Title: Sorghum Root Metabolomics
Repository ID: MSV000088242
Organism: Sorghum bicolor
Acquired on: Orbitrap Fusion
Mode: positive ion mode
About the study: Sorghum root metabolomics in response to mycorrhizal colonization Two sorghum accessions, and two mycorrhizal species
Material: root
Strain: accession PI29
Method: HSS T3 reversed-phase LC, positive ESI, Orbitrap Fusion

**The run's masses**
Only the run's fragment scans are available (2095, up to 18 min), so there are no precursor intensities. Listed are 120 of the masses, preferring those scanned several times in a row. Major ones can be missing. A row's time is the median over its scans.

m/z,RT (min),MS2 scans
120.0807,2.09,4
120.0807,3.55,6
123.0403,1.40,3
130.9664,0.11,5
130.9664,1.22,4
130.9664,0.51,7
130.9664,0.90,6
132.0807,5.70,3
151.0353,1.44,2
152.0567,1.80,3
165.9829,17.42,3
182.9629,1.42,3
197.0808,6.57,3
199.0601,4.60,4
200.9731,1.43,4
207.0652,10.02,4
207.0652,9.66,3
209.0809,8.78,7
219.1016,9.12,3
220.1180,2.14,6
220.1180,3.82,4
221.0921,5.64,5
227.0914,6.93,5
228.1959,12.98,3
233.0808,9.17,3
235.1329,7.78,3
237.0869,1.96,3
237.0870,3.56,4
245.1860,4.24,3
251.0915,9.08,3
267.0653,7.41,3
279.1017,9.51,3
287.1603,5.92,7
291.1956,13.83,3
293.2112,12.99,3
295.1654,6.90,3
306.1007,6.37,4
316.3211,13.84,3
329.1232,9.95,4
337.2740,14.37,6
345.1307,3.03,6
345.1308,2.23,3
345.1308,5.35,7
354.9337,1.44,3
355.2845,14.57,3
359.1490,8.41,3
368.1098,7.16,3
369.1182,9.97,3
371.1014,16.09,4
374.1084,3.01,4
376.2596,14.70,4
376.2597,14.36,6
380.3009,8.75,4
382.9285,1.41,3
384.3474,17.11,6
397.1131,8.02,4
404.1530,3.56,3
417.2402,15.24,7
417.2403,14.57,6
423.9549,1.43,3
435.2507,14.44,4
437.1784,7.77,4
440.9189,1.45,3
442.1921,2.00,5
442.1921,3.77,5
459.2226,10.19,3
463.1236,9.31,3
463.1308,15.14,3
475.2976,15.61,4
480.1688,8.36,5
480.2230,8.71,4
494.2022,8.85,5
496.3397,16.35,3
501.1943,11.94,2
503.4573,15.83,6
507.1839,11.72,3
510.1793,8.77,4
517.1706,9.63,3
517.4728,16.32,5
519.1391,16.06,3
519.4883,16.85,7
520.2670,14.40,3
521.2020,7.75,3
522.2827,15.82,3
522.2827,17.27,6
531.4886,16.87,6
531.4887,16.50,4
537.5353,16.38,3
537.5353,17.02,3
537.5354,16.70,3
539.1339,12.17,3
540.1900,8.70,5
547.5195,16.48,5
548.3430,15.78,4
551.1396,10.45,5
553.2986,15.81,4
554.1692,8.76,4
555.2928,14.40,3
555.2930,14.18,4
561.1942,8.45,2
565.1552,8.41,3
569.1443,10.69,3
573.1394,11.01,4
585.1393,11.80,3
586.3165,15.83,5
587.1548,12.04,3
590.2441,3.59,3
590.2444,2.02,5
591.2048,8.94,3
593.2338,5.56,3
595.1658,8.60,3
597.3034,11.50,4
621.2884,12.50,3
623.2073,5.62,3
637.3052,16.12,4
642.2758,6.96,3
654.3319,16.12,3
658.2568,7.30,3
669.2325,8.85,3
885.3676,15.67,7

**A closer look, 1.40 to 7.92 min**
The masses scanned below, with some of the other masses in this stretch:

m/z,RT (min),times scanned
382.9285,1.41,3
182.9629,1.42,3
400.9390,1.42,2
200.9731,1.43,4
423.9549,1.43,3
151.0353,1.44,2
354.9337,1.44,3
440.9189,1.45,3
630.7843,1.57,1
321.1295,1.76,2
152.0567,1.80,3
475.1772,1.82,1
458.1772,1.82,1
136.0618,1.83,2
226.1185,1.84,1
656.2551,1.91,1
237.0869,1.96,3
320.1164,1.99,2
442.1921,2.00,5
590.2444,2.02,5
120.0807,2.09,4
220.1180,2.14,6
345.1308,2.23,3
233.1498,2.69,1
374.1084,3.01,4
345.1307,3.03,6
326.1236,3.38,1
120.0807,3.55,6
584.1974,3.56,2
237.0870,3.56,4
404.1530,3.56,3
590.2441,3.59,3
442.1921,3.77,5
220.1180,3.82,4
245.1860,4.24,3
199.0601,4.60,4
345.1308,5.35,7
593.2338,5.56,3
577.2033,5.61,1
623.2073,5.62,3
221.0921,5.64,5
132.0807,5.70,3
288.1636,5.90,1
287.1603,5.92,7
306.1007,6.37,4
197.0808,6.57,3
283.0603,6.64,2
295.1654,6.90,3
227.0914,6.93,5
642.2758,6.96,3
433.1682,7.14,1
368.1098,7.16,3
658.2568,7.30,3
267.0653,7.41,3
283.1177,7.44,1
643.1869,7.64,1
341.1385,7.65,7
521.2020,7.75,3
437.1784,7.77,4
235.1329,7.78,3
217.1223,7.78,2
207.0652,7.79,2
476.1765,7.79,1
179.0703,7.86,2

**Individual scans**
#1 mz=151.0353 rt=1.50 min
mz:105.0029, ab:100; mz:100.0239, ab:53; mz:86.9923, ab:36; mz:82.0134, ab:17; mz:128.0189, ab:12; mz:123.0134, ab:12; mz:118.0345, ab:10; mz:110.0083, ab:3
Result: Reads as magnesium adduct ion (MgC5H7N2O2+). (p = 0.59)

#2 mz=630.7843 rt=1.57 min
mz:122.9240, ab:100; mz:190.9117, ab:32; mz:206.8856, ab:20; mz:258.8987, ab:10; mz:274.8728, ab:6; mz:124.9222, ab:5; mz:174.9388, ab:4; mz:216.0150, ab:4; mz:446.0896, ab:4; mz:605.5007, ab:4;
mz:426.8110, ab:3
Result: Likely inorganic or metal-containing ion. (p = 0.80)

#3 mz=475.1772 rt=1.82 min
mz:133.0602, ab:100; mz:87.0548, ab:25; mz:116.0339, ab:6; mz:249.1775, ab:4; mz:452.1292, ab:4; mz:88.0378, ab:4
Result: Fragments with one fitting formula: 116.0339 C4H6NO3+, 87.0548 C3H7N2O+. Formula: undetermined. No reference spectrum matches.

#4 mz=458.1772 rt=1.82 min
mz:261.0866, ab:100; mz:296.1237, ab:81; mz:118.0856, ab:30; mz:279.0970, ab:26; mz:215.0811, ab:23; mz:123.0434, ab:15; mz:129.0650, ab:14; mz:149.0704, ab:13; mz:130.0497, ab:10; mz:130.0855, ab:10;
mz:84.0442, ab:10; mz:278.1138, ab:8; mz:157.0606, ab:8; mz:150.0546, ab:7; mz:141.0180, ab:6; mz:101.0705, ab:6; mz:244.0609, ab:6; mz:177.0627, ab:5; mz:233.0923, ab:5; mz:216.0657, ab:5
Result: Mass differences fit C6H10O5 to 296.1237. Fragments with one fitting formula: 157.0606 C6H9N2O3+, 141.0180 C6H5O4+, 130.0855 C6H12NO2+, 130.0497 C5H8NO3+, 129.0650 C5H9N2O2+, 123.0434 C7H7O2+, 118.0856 C5H12NO2+, 101.0705 C4H9N2O+, 84.0442 C4H6NO+. Formula: undetermined. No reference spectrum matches.

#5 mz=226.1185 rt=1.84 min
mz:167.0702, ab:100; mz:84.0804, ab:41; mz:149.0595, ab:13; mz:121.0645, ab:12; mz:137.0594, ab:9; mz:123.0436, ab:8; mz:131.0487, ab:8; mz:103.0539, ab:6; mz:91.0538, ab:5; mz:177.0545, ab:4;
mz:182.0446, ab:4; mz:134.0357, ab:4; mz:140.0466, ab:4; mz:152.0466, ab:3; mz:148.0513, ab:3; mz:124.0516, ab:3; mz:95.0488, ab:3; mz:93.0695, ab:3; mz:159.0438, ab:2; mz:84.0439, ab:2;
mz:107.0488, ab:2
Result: Ion formula probably C10H16N3O3+. (p = 0.65).
Peaks:
- 84.0804 C5H10N+
- 91.0538 C7H7+
- 103.0539 C8H7+
- 121.0645 C8H9O+
- 123.0436 C7H7O2+
- 131.0487 C9H7O+
- 137.0594 C8H9O2+ loss of C2H7N3O
- 149.0595 C9H9O2+ loss of CH7N3O
- 167.0702 C9H11O3+ loss of CH5N3

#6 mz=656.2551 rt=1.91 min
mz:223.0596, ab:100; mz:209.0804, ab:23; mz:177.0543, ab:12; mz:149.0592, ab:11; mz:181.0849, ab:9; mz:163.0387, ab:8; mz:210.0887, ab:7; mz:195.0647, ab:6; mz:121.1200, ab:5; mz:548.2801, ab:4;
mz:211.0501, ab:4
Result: Ion formula probably C30H42NO15+. (p = 0.57).
Peaks:
- 149.0592 C9H9O2+
- 163.0387 C9H7O3+
- 177.0543 C10H9O3+
- 181.0849 C10H13O3+
- 195.0647 C10H11O4+
- 209.0804 C11H13O4+
- 223.0596 C11H11O5+

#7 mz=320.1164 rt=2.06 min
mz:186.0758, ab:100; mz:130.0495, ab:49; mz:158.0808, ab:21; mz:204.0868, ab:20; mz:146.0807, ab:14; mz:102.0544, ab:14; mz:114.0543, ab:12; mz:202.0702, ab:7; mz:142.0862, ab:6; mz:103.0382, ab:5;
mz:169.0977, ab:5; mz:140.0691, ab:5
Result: Fragments with one fitting formula: 158.0808 C7H12NO3+, 146.0807 C6H12NO3+, 142.0862 C7H12NO2+, 130.0495 C5H8NO3+, 114.0543 C5H8NO2+, 103.0382 C4H7O3+, 102.0544 C4H8NO2+. Ranked ion formulas (unconfirmed): C13H22NO6S+ 0.50. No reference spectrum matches.

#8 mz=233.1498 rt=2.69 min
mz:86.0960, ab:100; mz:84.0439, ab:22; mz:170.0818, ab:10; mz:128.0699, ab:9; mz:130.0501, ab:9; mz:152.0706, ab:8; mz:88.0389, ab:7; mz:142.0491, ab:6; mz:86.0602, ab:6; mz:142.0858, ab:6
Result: [M+H]+ of C10H20N2O4; best candidate, uncertain: 2-[3-(dimethylamino)propylamino]pentanedioic acid, CN(C)CCCNC(CCC(=O)O)C(=O)O. (p = 0.63).
Possible structures for C10H20N2O4 [M+H]+ (probability):
- 0.63 2-[3-(dimethylamino)propylamino]pentanedioic acid, CN(C)CCCNC(CCC(=O)O)C(=O)O
- 0.05 NCCCCCNC(CCC(=O)O)C(=O)O (in silico)
- 0.32 none of these
Peaks:
- 84.0439 C4H6NO+
- 86.0602 C4H8NO+
- 86.0960 C5H12N+
- 88.0389 C3H6NO2+
- 128.0699 C6H10NO2+
- 130.0501 C5H8NO3+
- 142.0858 C7H12NO2+ loss of C3H9NO2
- 152.0706 C8H10NO2+

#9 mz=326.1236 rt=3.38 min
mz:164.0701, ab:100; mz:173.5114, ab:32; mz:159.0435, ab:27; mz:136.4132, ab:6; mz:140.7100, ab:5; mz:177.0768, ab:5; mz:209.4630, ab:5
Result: Ion formula probably C15H20NO7+. (p = 0.83).
Peaks:
- 159.0435 C10H7O2+
- 164.0701 C9H10NO2+

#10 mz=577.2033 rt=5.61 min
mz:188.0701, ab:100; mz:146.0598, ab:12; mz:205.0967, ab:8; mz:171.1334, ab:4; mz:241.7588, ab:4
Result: Ranked ion formulas (unconfirmed): C27H33N2O12+ 0.30. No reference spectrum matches.

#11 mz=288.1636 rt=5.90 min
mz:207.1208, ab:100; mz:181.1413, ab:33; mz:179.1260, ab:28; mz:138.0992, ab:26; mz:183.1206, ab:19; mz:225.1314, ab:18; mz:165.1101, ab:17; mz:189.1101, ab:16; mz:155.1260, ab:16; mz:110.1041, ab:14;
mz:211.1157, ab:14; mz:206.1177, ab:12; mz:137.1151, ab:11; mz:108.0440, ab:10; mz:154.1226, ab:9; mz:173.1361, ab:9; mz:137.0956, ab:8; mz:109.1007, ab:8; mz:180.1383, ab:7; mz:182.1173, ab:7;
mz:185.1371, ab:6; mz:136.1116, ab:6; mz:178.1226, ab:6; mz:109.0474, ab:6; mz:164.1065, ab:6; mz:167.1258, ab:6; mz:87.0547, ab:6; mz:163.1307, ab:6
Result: Ion formula C13H23N2O5+; adduct and structure open. What was isolated is the M+1 isotope of that ion.

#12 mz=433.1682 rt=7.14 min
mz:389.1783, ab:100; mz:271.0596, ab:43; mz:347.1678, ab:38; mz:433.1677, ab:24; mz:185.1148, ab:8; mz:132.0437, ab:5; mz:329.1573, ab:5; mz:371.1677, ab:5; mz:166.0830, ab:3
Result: Ion C17H30NaO11+, likely [M+Na]+ of C17H30O11; structure open.

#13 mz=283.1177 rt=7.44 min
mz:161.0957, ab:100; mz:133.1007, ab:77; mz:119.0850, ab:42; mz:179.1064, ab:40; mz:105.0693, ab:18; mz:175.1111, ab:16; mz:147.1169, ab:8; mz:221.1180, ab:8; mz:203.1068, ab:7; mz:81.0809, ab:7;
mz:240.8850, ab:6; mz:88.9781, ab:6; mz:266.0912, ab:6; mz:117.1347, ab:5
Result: Ion formula C14H19O6+; adduct and structure open. (p = 1.00).
Peaks:
- 105.0693 C8H9+
- 119.0850 C9H11+
- 133.1007 C10H13+
- 147.1169 C11H15+
- 161.0957 C11H13O+
- 175.1111 C12H15O+
- 179.1064 C11H15O2+
- 203.1068 C13H15O2+ loss of CH4O4

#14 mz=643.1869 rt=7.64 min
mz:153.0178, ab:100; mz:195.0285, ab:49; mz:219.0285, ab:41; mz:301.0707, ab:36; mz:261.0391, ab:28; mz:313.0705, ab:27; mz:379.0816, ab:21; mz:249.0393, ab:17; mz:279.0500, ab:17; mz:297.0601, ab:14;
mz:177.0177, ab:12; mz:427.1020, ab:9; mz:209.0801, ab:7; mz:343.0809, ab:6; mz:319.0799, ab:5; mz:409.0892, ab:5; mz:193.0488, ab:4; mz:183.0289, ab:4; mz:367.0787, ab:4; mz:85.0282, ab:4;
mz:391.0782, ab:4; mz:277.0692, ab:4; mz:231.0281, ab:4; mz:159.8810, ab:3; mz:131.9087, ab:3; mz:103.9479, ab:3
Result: Ion C28H35O17+, likely [M+H]+ of C28H34O17; structure open. (p = 0.92).
Peaks:
- 153.0178 C7H5O4+
- 177.0177 C9H5O4+
- 183.0289 C8H7O5+
- 193.0488 C10H9O4+
- 195.0285 C9H7O5+
- 209.0801 C11H13O4+
- 219.0285 C11H7O5+
- 249.0393 C12H9O6+
- 261.0391 C13H9O6+
- 279.0500 C13H11O7+
- 297.0601 C13H13O8+
- 313.0705 C17H13O6+
- 319.0799 C16H15O7+
- 343.0809 C18H15O7+

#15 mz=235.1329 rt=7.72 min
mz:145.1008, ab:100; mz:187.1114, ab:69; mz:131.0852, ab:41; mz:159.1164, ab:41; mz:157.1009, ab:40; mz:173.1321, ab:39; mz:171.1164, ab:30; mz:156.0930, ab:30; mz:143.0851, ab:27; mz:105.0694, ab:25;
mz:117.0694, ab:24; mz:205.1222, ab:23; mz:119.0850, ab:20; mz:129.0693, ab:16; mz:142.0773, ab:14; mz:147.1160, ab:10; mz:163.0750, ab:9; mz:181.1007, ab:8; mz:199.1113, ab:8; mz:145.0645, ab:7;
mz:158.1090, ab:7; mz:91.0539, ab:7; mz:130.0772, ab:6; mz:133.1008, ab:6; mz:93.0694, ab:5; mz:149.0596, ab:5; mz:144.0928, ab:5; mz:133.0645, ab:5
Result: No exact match. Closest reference: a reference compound, C=C1C(=O)OC2C1CCC(C)C(CCC(=O)O)C2(C)O ([M+H-H2O]+ 265.1434), shifted by -30.0106 (-CH2O). Ion formula C14H19O3+. Treat the relationship as a lead only.
Peaks:
- 91.0539 C7H7+
- 93.0694 C7H9+
- 105.0694 C8H9+
- 117.0694 C9H9+
- 119.0850 C9H11+
- 129.0693 C10H9+
- 131.0852 C10H11+
- 133.0645 C9H9O+
- 133.1008 C10H13+
- 142.0773 C11H10+•
- 143.0851 C11H11+ loss of C3H8O3
- 145.0645 C10H9O+ loss of C4H10O2
- 145.1008 C11H13+ loss of C3H6O3
- 147.1160 C11H15+ loss of C3H4O3
- 156.0930 C12H12+•
- 157.1009 C12H13+ loss of C2H6O3
- 159.1164 C12H15+ loss of C2H4O3
- 171.1164 C13H15+ loss of CH2O2 + H2O
- 173.1321 C13H17+ loss of CH2O3
- 181.1007 C14H13+ loss of 3 H2O
- 187.1114 C13H15O+ loss of CH4O2
- 199.1113 C14H15O+ loss of 2 H2O

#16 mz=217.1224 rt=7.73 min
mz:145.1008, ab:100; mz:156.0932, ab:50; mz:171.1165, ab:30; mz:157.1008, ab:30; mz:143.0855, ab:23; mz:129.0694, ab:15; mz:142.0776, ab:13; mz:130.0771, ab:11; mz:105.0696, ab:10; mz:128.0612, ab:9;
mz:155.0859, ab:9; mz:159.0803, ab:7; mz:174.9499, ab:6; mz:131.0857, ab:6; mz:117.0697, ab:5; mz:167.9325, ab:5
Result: Ion formula C14H17O2+; adduct and structure open. (p = 1.00).
Peaks:
- 105.0696 C8H9+
- 117.0697 C9H9+
- 129.0694 C10H9+ loss of C4H8O2
- 130.0771 C10H10+•
- 131.0857 C10H11+ loss of C4H6O2
- 142.0776 C11H10+•
- 143.0855 C11H11+ loss of C3H6O2
- 145.1008 C11H13+ loss of C3H4O2
- 155.0859 C12H11+ loss of C2H6O2
- 156.0932 C12H12+•
- 157.1008 C12H13+ loss of C2H4O2
- 159.0803 C11H11O+ loss of C3H6O
- 171.1165 C13H15+ loss of CH2O2

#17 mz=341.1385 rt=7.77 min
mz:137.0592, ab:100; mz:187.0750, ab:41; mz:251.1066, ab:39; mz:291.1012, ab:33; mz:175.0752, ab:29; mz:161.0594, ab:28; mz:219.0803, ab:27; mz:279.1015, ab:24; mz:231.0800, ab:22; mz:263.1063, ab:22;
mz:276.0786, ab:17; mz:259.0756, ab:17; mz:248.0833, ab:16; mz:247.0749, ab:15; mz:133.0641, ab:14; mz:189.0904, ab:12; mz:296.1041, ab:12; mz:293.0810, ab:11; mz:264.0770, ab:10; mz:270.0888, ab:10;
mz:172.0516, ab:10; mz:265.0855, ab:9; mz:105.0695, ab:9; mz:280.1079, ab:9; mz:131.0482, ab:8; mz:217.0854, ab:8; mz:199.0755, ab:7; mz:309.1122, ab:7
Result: Ion formula C20H21O5+; adduct and structure open. (p = 1.00).
Peaks:
- 105.0695 C8H9+
- 131.0482 C9H7O+
- 133.0641 C9H9O+
- 137.0592 C8H9O2+
- 161.0594 C10H9O2+
- 175.0752 C11H11O2+
- 187.0750 C12H11O2+
- 189.0904 C12H13O2+
- 199.0755 C13H11O2+
- 217.0854 C13H13O3+
- 219.0803 C16H11O+
- 231.0800 C17H11O+
- 247.0749 C17H11O2+
- 248.0833 C17H12O2+•
- 251.1066 C17H15O2+ loss of C3H6O3
- 263.1063 C18H15O2+ loss of C2H6O3
- 264.0770 C17H12O3+•
- 265.0855 C17H13O3+ loss of C3H8O2
- 279.1015 C18H15O3+ loss of C2H6O2
- 291.1012 C19H15O3+
- 296.1041 C18H16O4+•

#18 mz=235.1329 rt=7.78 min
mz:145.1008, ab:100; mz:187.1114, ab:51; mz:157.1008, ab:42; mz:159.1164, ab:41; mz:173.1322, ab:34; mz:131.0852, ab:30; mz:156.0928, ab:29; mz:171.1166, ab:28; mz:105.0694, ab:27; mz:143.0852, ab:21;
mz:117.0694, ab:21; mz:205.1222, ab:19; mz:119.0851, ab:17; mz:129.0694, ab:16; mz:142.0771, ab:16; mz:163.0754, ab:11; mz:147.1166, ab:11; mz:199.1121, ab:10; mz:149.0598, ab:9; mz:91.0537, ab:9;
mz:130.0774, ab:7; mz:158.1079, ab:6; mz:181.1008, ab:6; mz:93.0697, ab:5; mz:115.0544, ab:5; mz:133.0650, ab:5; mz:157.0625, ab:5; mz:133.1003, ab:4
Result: Ion C14H19O3+, likely [M+H]+ of C14H18O3; structure open. (p = 0.76).
Possible structures for C14H18O3 [M+H]+ (probability):
- 0.11 Pterosin G, Cc1cc2c(c(C)c1CCO)C(=O)C(CO)C2
- 0.04 CC1=CC2CC(C)(C)C(O)C2C2=C1COC2=O
- 0.85 none of these
Peaks:
- 91.0537 C7H7+
- 93.0697 C7H9+
- 105.0694 C8H9+
- 115.0544 C9H7+
- 117.0694 C9H9+
- 119.0851 C9H11+
- 129.0694 C10H9+
- 131.0852 C10H11+
- 133.0650 C9H9O+
- 133.1003 C10H13+
- 142.0771 C11H10+•
- 143.0852 C11H11+ loss of C3H8O3
- 145.1008 C11H13+ loss of C3H6O3
- 147.1166 C11H15+ loss of C3H4O3
- 149.0598 C9H9O2+ loss of C5H10O
- 156.0928 C12H12+•
- 157.1008 C12H13+ loss of C2H6O3
- 159.1164 C12H15+ loss of C2H4O3
- 163.0754 C10H11O2+ loss of C4H8O
- 171.1166 C13H15+ loss of CH2O2 + H2O
- 173.1322 C13H17+ loss of CH2O3
- 181.1008 C14H13+ loss of 3 H2O
- 187.1114 C13H15O+ loss of CH4O2
- 199.1121 C14H15O+ loss of 2 H2O
- 205.1222 C13H17O2+ loss of CH2O

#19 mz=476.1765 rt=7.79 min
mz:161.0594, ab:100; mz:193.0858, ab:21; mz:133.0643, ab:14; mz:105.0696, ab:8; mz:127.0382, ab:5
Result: Ion formula probably C20H30NO12+. (p = 0.89).
Peaks:
- 105.0696 C8H9+
- 127.0382 C6H7O3+
- 133.0643 C9H9O+
- 161.0594 C10H9O2+
- 193.0858 C11H13O3+

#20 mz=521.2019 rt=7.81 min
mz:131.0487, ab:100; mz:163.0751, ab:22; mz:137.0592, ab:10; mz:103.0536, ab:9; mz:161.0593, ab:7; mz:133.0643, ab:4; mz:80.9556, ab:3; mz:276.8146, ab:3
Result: Ion formula C26H33O11+; adduct and structure open. (p = 1.00).
Peaks:
- 103.0536 C8H7+
- 131.0487 C9H7O+
- 137.0592 C8H9O2+
- 161.0593 C10H9O2+
- 163.0751 C10H11O2+

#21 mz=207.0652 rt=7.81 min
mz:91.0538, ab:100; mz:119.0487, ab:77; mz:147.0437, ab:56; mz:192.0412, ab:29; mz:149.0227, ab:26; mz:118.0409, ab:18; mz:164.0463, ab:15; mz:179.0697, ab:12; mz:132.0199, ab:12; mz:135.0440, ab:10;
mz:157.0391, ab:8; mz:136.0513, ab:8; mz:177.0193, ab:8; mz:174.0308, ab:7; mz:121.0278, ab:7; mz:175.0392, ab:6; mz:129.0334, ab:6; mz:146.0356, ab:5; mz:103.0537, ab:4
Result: Neutral formula C11H12O5 ([M+H-H2O]+); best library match Sinapic acid, SMILES c1c(C=CC(=O)O)cc(OC)c(O)c1OC.
Peaks:
- 91.0538 C7H7+ benzyl/tropylium
- 103.0537 C8H7+
- 118.0409 C8H6O+•
- 119.0487 C8H7O+ loss of C3H4O3
- 121.0278 C7H5O2+ loss of C4H6O2
- 129.0334 C9H5O+ loss of C2H6O3
- 135.0440 C8H7O2+ loss of C3H4O2
- 147.0437 C9H7O2+ coumaroyl acylium
- 149.0227 C8H5O3+ loss of C3H6O
- 164.0463 C9H8O3+•
- 175.0392 C10H7O3+ loss of CH4O
- 179.0697 C10H11O3+ loss of CO
- 192.0412 C10H8O4+•

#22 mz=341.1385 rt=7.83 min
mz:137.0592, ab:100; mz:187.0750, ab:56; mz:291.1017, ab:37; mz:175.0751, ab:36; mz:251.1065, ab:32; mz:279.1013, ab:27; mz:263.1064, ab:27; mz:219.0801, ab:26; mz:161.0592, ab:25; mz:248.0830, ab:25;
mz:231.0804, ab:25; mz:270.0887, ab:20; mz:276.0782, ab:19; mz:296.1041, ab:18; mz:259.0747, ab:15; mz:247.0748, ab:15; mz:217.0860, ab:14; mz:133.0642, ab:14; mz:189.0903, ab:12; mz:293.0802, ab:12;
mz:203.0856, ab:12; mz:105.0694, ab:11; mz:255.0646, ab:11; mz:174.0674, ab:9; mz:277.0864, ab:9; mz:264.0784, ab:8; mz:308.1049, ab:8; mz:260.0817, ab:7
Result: [M+H-H2O]+ of C20H22O6; a weak lead is pinoresinol, COc1cc(C2OCC3C(c4ccc(O)c(OC)c4)OCC23)ccc1O or something close to it. (p = 0.57).
Possible structures for C20H22O6 [M+H-H2O]+ (probability):
- 0.32 pinoresinol, COc1cc(C2OCC3C(c4ccc(O)c(OC)c4)OCC23)ccc1O
- 0.10 COc1ccc(C2OCC3C(c4ccc(OC)c(O)c4)OCC23)cc1O
- 0.06 COc1ccc(C2OCC3C(c4ccc(O)c(OC)c4)OCC23)cc1O
- 0.06 COc1cc(C2c3cc(O)c(OC)cc3CC3C(O)OCC23)ccc1O
- 0.46 none of these
Peaks:
- 105.0694 C8H9+
- 133.0642 C9H9O+
- 137.0592 C8H9O2+
- 161.0592 C10H9O2+
- 175.0751 C11H11O2+
- 187.0750 C12H11O2+
- 189.0903 C12H13O2+
- 203.0856 C16H11+
- 217.0860 C13H13O3+
- 219.0801 C16H11O+
- 231.0804 C17H11O+
- 247.0748 C17H11O2+
- 248.0830 C17H12O2+•
- 251.1065 C17H15O2+ loss of C3H6O3
- 255.0646 C15H11O4+ loss of C5H10O
- 259.0747 C18H11O2+
- 263.1064 C18H15O2+ loss of C2H6O3
- 270.0887 C16H14O4+•
- 279.1013 C18H15O3+ loss of C2H6O2
- 293.0802 C18H13O4+
- 296.1041 C18H16O4+•

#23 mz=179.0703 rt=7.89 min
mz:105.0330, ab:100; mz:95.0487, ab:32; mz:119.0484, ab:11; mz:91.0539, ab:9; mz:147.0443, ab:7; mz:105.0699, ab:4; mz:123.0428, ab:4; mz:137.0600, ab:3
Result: Ion formula C10H11O3+; adduct and structure open. (p = 1.00).
Peaks:
- 91.0539 C7H7+ loss of C3H4O3
- 95.0487 C6H7O+ loss of C4H4O2
- 105.0330 C7H5O+ loss of C3H6O2
- 105.0699 C8H9+ loss of C2H2O3
- 119.0484 C8H7O+ loss of C2H4O2
- 147.0443 C9H7O2+ loss of CH4O

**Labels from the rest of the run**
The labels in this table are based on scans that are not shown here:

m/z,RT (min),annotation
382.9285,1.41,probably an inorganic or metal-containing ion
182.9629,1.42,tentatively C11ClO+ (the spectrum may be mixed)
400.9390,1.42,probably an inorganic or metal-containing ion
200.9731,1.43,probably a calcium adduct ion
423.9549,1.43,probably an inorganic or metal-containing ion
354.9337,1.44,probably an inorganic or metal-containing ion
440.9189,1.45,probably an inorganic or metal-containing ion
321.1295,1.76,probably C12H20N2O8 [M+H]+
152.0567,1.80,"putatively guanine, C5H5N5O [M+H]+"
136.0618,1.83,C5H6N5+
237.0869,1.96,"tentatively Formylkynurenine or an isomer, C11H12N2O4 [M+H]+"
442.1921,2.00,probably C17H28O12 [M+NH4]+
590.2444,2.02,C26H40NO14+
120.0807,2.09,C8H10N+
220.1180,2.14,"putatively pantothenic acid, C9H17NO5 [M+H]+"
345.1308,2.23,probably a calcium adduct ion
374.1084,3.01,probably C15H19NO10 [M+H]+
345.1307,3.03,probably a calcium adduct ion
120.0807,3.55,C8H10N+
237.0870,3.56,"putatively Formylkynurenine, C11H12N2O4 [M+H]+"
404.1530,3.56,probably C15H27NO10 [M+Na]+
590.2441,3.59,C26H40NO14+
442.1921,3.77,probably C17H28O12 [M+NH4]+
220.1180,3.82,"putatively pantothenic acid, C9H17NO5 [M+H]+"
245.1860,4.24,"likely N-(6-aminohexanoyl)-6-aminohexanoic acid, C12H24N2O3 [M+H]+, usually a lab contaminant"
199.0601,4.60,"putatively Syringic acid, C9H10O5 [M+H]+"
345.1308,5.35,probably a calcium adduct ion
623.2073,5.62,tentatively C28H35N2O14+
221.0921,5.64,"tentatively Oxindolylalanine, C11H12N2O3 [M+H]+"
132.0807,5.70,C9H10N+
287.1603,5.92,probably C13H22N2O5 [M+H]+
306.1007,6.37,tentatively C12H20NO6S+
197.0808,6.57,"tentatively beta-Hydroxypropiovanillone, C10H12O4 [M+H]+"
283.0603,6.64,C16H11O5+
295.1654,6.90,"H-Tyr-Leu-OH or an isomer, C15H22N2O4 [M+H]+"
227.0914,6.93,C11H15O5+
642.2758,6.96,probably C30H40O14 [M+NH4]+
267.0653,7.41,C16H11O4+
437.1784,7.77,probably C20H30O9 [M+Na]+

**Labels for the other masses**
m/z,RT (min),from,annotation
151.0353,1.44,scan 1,probably a magnesium adduct ion
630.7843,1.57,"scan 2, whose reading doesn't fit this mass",no label
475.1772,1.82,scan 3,no label
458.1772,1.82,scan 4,no label
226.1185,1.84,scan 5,tentatively C10H16N3O3+
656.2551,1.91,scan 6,tentatively C30H42NO15+
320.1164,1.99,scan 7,no label
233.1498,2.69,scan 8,"tentatively 2-[3-(dimethylamino)propylamino]pentanedioic acid, C10H20N2O4 [M+H]+"
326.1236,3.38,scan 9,tentatively C15H20NO7+
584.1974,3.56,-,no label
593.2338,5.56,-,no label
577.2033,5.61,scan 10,no label
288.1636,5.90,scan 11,perhaps an isotope peak of C13H23N2O5+
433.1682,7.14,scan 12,probably C17H30O11 [M+Na]+
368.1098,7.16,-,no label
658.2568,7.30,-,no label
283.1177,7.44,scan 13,C14H19O6+
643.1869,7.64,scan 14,probably C28H34O17 [M+H]+
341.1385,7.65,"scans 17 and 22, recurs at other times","tentatively pinoresinol or an isomer, C20H22O6 [M+H-H2O]+ (perhaps background, or a peak's tail)"
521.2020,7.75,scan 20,C26H33O11+
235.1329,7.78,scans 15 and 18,probably C14H18O3 [M+H]+
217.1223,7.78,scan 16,C14H17O2+
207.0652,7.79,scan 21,"putatively Sinapic acid, C11H12O5 [M+H-H2O]+"
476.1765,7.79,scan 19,tentatively C20H30NO12+
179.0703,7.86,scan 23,C10H11O3+